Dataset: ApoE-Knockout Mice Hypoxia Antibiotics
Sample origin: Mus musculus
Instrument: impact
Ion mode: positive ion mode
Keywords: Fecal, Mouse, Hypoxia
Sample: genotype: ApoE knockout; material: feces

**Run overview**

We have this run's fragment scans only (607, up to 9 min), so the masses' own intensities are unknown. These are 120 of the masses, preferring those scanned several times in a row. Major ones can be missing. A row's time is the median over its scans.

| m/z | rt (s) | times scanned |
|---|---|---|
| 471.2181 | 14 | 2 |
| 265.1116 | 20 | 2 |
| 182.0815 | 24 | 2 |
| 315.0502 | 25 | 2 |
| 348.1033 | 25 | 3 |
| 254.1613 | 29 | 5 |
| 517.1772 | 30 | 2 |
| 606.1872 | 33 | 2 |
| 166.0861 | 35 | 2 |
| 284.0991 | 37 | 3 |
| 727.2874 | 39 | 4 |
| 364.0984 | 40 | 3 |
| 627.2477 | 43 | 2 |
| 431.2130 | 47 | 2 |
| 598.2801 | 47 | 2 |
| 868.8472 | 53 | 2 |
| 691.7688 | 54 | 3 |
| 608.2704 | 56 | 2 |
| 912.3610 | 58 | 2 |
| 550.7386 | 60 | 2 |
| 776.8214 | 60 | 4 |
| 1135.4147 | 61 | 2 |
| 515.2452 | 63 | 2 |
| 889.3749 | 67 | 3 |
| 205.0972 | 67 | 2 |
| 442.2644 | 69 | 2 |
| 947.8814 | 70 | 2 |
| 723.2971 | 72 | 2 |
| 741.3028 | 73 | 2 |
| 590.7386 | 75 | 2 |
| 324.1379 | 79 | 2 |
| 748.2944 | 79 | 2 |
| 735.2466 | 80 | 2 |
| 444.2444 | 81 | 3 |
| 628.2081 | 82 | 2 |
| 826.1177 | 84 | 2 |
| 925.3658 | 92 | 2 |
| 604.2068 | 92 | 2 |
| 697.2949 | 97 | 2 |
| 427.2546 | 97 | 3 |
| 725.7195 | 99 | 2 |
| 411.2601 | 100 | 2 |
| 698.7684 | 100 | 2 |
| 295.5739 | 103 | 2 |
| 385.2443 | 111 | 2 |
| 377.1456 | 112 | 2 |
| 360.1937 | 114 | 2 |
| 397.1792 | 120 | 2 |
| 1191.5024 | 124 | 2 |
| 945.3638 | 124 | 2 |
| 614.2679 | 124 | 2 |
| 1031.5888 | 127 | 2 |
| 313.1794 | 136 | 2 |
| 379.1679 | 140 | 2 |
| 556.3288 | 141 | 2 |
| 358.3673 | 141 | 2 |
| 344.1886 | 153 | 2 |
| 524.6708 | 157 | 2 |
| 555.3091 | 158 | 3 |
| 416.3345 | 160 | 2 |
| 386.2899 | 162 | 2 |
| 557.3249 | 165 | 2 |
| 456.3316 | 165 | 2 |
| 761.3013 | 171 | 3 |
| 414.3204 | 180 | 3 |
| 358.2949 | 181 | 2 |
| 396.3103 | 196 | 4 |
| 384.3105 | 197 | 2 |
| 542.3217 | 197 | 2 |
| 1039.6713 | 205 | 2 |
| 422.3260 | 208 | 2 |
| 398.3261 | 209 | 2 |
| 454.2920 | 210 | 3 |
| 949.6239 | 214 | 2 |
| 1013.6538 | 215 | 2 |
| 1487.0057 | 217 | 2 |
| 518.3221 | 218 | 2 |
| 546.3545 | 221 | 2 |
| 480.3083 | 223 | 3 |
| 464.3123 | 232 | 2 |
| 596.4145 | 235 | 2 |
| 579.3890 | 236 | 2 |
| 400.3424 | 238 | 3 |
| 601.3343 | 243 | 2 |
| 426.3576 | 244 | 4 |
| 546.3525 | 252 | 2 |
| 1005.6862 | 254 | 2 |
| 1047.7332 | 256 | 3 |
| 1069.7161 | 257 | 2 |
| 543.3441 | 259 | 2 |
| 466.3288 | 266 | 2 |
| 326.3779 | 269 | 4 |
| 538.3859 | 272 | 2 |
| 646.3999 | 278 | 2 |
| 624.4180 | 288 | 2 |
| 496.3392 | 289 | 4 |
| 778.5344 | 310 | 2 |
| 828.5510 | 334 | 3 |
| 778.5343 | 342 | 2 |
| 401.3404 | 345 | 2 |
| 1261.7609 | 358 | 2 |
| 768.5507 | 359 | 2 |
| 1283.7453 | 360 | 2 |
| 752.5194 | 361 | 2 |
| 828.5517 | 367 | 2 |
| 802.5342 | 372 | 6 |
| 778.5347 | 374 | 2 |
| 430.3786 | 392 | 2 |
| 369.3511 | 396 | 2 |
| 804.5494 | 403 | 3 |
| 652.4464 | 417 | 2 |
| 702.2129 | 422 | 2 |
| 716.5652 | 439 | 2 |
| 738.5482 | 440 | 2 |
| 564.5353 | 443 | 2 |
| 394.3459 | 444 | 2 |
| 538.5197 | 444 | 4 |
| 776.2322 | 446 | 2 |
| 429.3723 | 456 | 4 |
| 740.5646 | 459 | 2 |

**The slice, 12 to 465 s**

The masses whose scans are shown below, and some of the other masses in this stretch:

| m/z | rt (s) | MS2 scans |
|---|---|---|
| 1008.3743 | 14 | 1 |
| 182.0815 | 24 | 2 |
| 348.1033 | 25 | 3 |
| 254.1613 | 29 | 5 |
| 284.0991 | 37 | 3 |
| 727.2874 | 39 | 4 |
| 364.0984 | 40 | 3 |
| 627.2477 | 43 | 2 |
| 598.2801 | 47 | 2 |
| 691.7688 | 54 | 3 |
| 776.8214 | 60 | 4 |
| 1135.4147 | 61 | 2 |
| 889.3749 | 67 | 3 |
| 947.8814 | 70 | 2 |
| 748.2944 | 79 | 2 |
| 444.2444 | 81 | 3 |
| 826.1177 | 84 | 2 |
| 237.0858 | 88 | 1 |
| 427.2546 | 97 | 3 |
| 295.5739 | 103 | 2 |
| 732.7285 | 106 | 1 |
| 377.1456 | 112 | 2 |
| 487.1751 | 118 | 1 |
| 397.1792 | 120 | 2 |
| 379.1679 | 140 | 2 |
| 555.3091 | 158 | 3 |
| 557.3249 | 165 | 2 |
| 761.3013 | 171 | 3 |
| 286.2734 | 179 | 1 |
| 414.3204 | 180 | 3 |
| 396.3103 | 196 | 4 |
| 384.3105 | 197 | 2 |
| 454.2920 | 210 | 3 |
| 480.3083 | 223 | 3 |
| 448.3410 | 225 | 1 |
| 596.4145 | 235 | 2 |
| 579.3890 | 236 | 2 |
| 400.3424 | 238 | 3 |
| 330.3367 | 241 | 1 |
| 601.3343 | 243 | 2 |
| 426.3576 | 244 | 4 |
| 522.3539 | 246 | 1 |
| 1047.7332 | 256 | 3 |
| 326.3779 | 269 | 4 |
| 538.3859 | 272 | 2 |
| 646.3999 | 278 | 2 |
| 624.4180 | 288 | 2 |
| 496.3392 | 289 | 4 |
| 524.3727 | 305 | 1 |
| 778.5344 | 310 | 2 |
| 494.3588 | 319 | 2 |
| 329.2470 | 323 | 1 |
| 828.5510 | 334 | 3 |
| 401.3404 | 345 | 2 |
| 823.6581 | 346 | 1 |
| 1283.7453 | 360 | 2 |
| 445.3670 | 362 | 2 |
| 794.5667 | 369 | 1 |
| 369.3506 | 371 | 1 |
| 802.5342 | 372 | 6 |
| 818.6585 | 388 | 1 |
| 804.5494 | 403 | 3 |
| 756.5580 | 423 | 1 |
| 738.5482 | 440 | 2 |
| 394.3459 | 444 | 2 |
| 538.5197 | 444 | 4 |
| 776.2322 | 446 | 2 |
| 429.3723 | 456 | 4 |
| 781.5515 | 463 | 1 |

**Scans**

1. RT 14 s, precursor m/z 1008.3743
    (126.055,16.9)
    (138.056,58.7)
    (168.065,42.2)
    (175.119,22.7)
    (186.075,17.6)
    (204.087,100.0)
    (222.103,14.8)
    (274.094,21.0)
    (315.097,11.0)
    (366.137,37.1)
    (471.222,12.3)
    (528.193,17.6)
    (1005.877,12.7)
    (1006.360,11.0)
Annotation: Ion C40H66NO28+, likely [M+H-H2O]+ of C40H67NO29; structure open. This scan alone may not settle the call. (p = 0.71)

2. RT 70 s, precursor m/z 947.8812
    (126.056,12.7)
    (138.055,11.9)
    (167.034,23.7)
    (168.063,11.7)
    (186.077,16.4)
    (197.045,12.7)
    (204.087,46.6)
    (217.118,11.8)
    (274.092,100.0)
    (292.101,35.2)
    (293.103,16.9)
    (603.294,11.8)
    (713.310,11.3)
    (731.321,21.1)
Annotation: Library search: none. Formula: undetermined. Low-mass fragments fit 138.055 C7H8NO2+, 126.056 C6H8NO2+.

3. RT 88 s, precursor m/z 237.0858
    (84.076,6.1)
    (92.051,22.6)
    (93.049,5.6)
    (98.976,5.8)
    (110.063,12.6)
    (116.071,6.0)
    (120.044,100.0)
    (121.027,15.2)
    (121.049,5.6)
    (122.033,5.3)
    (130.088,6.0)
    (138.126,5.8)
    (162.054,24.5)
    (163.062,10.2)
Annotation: Assigned product ions: 162.054 C9H8NO2+, 120.044 C7H6NO+. Likely 2-[(4-acetamidobenzoyl)amino]acetic acid, CC(=O)Nc1ccc(C(=O)NCC(=O)O)cc1 (C11H12N2O4, [M+H]+). (p = 0.73). Likely class: Benzene and substituted derivatives.
Ranked candidates for C11H12N2O4 [M+H]+: 2-[(4-acetamidobenzoyl)amino]acetic acid, CC(=O)Nc1ccc(C(=O)NCC(=O)O)cc1, p=73%; other, p=27%

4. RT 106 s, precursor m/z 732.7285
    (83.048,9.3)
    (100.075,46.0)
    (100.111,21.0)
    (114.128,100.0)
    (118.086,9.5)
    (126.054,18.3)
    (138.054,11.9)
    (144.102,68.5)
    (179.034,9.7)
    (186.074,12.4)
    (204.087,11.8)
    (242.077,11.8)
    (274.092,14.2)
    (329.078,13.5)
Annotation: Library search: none. Formula: undetermined. Low-mass fragments fit 118.086 C5H12NO2+, 114.128 C7H16N+.

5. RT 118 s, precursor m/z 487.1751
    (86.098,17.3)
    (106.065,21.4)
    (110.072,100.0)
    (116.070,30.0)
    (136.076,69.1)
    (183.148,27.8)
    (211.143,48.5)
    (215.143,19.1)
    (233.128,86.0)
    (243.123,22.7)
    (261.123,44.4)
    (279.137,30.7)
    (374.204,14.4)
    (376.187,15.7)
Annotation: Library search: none. Formula: undetermined. Low-mass fragments fit 136.076 C8H10NO+, 116.070 C5H10NO2+, 106.065 C7H8N+.

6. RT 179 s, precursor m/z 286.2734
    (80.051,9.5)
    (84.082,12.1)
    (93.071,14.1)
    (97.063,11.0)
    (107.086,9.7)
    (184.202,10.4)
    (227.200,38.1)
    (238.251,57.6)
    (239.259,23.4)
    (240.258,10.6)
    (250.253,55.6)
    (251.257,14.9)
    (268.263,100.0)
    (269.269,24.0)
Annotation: Fragments: 268.263 C17H34NO+, 250.253 C17H32N+, 238.251 C16H32N+, 227.200 C14H27O2+. Ion C17H36NO2+, likely [M+H]+ of C17H35NO2; structure open. (p = 0.76)

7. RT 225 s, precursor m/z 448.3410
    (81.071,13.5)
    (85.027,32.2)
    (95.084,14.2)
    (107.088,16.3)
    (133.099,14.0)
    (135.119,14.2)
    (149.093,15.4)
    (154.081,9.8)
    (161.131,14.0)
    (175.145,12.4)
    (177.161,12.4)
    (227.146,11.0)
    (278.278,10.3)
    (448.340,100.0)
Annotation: Best ion formula, uncertain: C27H46NO4+. Some main peaks are unassigned, so the spectrum may be mixed.

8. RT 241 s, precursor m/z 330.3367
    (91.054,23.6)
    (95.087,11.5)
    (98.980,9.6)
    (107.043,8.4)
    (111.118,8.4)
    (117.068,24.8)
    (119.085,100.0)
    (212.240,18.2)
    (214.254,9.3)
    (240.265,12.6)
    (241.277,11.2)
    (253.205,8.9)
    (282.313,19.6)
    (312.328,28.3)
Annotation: Peaks explained: 214.254 C14H32N+, 111.118 C8H15+. Best ion formula, uncertain: C20H44NO2+.

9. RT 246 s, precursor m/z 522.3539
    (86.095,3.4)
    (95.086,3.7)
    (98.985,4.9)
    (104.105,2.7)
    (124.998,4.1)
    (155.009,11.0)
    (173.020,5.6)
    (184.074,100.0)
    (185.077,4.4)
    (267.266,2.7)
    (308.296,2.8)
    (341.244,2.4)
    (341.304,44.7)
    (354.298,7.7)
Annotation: The ion is C26H53NO7P+. (p = 0.97) Likely class: Glycerophospholipids. This scan alone may not settle the call.

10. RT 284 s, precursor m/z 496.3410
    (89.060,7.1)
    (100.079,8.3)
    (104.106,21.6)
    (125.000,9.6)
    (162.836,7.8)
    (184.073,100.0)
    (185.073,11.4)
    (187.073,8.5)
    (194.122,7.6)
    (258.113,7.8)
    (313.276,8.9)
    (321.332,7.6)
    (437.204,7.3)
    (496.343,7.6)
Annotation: Fragments: 187.073 C5H16O5P+, 184.073 C5H15NO4P+, 125.000 C2H6O4P+, 104.106 C5H14NO+. Fragments are those of a lysophosphatidylcholine. Mass fits LPC 16:0, C24H50NO7P, as [M+H]+. Branching and the place of the chain on the backbone are not determined.

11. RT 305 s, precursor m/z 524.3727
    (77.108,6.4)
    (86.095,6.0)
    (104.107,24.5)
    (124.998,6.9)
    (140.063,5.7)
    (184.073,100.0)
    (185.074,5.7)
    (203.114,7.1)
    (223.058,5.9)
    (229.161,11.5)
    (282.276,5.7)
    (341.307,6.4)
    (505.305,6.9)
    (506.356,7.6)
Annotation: Fragment formulas: 341.307 C21H41O3+, 184.073 C5H15NO4P+, 104.107 C5H14NO+. [M+H]+ of LPC 18:0, C26H54NO7P (rule-based lipid annotation).

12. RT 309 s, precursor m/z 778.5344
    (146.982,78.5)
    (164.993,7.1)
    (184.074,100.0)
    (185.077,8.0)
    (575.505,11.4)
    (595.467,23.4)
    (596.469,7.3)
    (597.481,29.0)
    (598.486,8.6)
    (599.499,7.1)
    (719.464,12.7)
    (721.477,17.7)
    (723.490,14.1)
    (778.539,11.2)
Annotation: Assigned product ions: 721.477 C41H70O8P+, 719.464 C41H68O8P+, 575.505 C37H67O4+, 184.074 C5H15NO4P+. [M+H]+ of PC 36:6, C44H76NO8P. (p = 0.94)

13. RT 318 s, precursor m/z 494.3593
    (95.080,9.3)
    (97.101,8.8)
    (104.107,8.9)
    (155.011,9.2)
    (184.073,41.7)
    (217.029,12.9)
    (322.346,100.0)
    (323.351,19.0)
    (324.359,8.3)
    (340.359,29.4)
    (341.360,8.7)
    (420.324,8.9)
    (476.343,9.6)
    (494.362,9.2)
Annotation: Fragment formulas: 322.346 C22H44N+, 184.073 C5H15NO4P+. Ion C25H53NO6P+, likely [M+H]+ of C25H52NO6P; structure open. (p = 0.93)

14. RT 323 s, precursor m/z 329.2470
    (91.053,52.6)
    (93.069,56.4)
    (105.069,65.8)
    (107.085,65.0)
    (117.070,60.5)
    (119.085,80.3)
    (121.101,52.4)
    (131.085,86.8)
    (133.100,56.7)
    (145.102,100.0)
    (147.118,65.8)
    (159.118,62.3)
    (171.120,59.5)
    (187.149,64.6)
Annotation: Assigned ions: 145.102 C11H13+, 131.085 C10H11+, 119.085 C9H11+. The ion is C22H33O2+. (p = 1.00)

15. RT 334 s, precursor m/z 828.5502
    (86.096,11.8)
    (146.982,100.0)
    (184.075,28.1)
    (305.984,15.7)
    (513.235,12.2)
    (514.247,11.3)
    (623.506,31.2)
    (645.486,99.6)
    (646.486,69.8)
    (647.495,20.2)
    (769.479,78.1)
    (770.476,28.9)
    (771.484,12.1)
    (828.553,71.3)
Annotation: Fragment formulas: 770.476 C42H70NNaO8P+, 769.479 C43H71NaO8P+, 513.235 C27H39NaO6P+, 146.982 C2H5NaO4P+, 86.096 C5H12N+. The ion is C46H80NNaO8P+. (p = 0.98) Likely class: Glycerophospholipids.

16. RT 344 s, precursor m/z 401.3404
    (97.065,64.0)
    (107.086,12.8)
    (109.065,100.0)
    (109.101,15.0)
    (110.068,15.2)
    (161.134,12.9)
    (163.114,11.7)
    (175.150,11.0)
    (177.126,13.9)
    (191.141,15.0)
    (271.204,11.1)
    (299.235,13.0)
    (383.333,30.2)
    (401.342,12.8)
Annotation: Assigned ions: 383.333 C27H43O+, 271.204 C19H27O+, 109.101 C8H13+, 109.065 C7H9O+, 107.086 C8H11+, 97.065 C6H9O+. Ion C27H45O2+, likely [M+H]+ of C27H44O2; structure open. (p = 0.93). Likely class: Steroids and steroid derivatives.
Ranked candidates for C27H44O2 [M+H]+: CC(C)CC(O)CC(C)C1CCC2C3CCC4=CC(=O)CCC4(C)C3CCC12C, p=23%; 3-oxocholest-4-en-26-ol, CC(CO)CCCC(C)C1CCC2C3CCC4=CC(=O)CCC4(C)C3CCC12C, p=8%; CC(CCCC(C)(C)O)C1CCC2C3CC=C4CC(=O)CCC4(C)C3CCC12C, p=3%; other, p=66%

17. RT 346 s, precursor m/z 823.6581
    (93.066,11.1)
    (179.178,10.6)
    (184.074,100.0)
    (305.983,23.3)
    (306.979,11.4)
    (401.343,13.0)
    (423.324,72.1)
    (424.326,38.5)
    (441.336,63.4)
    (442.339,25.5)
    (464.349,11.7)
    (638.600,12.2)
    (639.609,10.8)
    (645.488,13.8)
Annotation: Comes out with scan 16, and the two masses fit one molecule, C27H44O2, as [M+H]+ there and [2M+Na]+ here. Without that clue: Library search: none. Formula: undetermined.

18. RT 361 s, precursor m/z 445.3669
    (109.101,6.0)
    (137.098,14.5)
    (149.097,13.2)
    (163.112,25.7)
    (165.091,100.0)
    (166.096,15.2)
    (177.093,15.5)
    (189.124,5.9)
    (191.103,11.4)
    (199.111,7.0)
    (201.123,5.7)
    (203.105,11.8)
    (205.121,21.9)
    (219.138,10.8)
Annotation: Peaks explained: 219.138 C14H19O2+, 205.121 C13H17O2+, 165.091 C10H13O2+, 163.112 C11H15O+. The ion is C29H49O3+. (p = 1.00) Likely class: Prenol lipids.

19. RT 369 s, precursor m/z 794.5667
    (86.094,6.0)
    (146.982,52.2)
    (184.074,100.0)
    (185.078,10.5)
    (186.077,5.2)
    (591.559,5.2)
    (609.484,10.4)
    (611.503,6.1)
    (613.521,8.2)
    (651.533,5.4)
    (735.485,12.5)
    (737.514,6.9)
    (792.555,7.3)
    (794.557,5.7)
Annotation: Ion C45H81NO8P+, likely [M+H]+ of C45H80NO8P; structure open. (p = 0.92) Likely class: Glycerophospholipids.

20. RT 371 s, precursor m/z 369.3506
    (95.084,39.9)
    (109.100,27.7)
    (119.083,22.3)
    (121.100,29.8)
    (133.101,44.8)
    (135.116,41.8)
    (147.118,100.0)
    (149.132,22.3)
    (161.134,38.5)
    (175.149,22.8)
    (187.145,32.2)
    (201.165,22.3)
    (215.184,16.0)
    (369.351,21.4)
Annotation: Fragment formulas: 147.118 C11H15+, 133.101 C10H13+. The ion is C27H45+. (p = 1.00) Likely class: Steroids and steroid derivatives.

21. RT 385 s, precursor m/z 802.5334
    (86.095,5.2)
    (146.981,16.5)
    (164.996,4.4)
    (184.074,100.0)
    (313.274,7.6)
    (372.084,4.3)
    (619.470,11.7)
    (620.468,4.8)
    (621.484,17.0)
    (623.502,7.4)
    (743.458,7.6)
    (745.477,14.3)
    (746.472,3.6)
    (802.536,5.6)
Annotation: The ion is C44H78NNaO8P+. (p = 0.94) Likely class: Glycerophospholipids.

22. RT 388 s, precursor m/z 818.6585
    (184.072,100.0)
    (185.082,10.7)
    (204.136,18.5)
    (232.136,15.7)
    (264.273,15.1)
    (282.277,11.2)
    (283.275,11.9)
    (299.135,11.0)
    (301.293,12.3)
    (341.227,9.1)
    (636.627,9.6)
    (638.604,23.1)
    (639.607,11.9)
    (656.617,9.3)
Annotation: Fragments: 656.617 C40H82NO5+, 639.607 C44H79O2+, 638.604 C40H80NO4+, 636.627 C41H82NO3+, 282.277 C18H36NO+, 184.072 C5H15NO4P+. Lipid: PC 38:0 (C46H92NO8P, [M+H]+).

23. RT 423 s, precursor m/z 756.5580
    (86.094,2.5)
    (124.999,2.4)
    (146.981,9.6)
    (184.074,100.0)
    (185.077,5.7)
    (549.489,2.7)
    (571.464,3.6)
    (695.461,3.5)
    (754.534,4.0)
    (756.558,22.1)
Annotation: Ion C42H79NO8P+, likely [M+H]+ of C42H78NO8P; structure open. (p = 0.95) Likely class: Glycerophospholipids.

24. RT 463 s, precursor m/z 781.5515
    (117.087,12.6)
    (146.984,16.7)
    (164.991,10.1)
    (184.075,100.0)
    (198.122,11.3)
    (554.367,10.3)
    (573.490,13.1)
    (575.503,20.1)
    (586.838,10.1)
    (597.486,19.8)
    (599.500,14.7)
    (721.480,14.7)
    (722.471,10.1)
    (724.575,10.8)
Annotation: Tentatively the lipid PC 36:5 (C44H78NO8P, [M+H]+). The selected precursor is its M+1 isotope peak. (p = 0.67)

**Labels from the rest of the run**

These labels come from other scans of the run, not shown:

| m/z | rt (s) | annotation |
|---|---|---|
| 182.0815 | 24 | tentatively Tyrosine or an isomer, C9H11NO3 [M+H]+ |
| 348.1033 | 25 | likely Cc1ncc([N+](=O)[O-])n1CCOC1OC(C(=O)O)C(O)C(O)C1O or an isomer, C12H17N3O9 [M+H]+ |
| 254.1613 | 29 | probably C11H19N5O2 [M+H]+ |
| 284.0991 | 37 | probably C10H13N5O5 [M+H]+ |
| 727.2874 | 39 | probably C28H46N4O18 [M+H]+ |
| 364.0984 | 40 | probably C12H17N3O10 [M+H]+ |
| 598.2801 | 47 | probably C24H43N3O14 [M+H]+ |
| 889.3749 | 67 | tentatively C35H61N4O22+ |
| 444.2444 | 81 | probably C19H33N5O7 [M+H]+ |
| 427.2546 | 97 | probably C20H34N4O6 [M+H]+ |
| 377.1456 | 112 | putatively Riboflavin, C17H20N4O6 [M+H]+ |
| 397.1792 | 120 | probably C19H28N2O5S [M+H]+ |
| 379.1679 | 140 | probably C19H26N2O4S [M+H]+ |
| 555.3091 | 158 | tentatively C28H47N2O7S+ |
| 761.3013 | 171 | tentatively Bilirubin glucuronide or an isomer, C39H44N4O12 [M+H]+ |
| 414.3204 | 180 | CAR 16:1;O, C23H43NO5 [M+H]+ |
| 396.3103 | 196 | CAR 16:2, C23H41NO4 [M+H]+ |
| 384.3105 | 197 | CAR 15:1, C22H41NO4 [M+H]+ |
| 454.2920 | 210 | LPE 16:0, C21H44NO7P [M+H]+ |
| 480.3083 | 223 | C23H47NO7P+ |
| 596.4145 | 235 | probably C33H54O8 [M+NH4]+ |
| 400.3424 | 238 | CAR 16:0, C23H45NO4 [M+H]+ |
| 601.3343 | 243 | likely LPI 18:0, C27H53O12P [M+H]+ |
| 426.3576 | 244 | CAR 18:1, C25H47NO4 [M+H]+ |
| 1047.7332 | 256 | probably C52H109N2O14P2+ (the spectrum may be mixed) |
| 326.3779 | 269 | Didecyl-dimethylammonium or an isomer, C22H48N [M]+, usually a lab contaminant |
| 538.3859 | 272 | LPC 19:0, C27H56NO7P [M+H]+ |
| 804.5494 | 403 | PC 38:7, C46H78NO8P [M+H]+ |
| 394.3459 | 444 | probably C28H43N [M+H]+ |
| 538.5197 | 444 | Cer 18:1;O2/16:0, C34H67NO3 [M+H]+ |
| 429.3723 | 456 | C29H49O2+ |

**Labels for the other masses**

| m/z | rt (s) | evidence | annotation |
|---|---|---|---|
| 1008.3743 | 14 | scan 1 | probably C40H67NO29 [M+H-H2O]+ |
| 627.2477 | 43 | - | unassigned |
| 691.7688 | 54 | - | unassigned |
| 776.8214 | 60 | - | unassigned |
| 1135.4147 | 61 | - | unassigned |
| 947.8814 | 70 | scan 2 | unassigned |
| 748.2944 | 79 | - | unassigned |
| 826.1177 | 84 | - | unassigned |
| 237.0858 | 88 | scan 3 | likely 2-[(4-acetamidobenzoyl)amino]acetic acid, C11H12N2O4 [M+H]+ |
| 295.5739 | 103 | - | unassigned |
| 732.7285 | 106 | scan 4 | unassigned |
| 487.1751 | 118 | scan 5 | unassigned |
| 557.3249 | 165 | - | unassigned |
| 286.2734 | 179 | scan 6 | probably C17H35NO2 [M+H]+ |
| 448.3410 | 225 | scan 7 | tentatively C27H46NO4+ (the spectrum may be mixed) |
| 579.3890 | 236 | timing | probably [M+H]+ of the molecule that gives 596.4145 (C33H54O8) |
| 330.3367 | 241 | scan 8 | tentatively C20H44NO2+ |
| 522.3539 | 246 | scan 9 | probably C26H53NO7P+ |
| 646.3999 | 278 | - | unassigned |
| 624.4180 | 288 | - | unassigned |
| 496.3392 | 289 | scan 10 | LPC 16:0, C24H50NO7P [M+H]+ |
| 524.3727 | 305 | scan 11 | LPC 18:0, C26H54NO7P [M+H]+ |
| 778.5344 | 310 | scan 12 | PC 36:6, C44H76NO8P [M+H]+ |
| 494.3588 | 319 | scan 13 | probably C25H52NO6P [M+H]+ |
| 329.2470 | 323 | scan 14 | C22H33O2+ |
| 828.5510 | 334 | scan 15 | C46H80NNaO8P+ |
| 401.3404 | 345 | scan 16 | probably C27H44O2 [M+H]+ |
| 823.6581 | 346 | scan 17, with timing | probably [2M+Na]+ of the molecule that gives 401.3404 (C27H44O2) |
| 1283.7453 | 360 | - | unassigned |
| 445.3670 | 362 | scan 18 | C29H49O3+ |
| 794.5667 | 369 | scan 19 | probably C45H80NO8P [M+H]+ |
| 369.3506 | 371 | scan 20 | C27H45+ |
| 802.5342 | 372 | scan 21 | C44H78NNaO8P+ |
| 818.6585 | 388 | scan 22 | PC 38:0, C46H92NO8P [M+H]+ |
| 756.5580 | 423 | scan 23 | probably C42H78NO8P [M+H]+ |
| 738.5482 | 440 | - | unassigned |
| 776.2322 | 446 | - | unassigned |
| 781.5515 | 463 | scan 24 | perhaps an isotope peak of C44H79NO8P+ |

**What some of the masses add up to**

- At 235 s, 2 masses probably come from one molecule, C33H54O8: 596.4145 [M+NH4]+ and 579.3890 [M+H]+.
- At 345 s, 2 masses probably come from one molecule, C27H44O2: 401.3404 [M+H]+ and 823.6581 [2M+Na]+.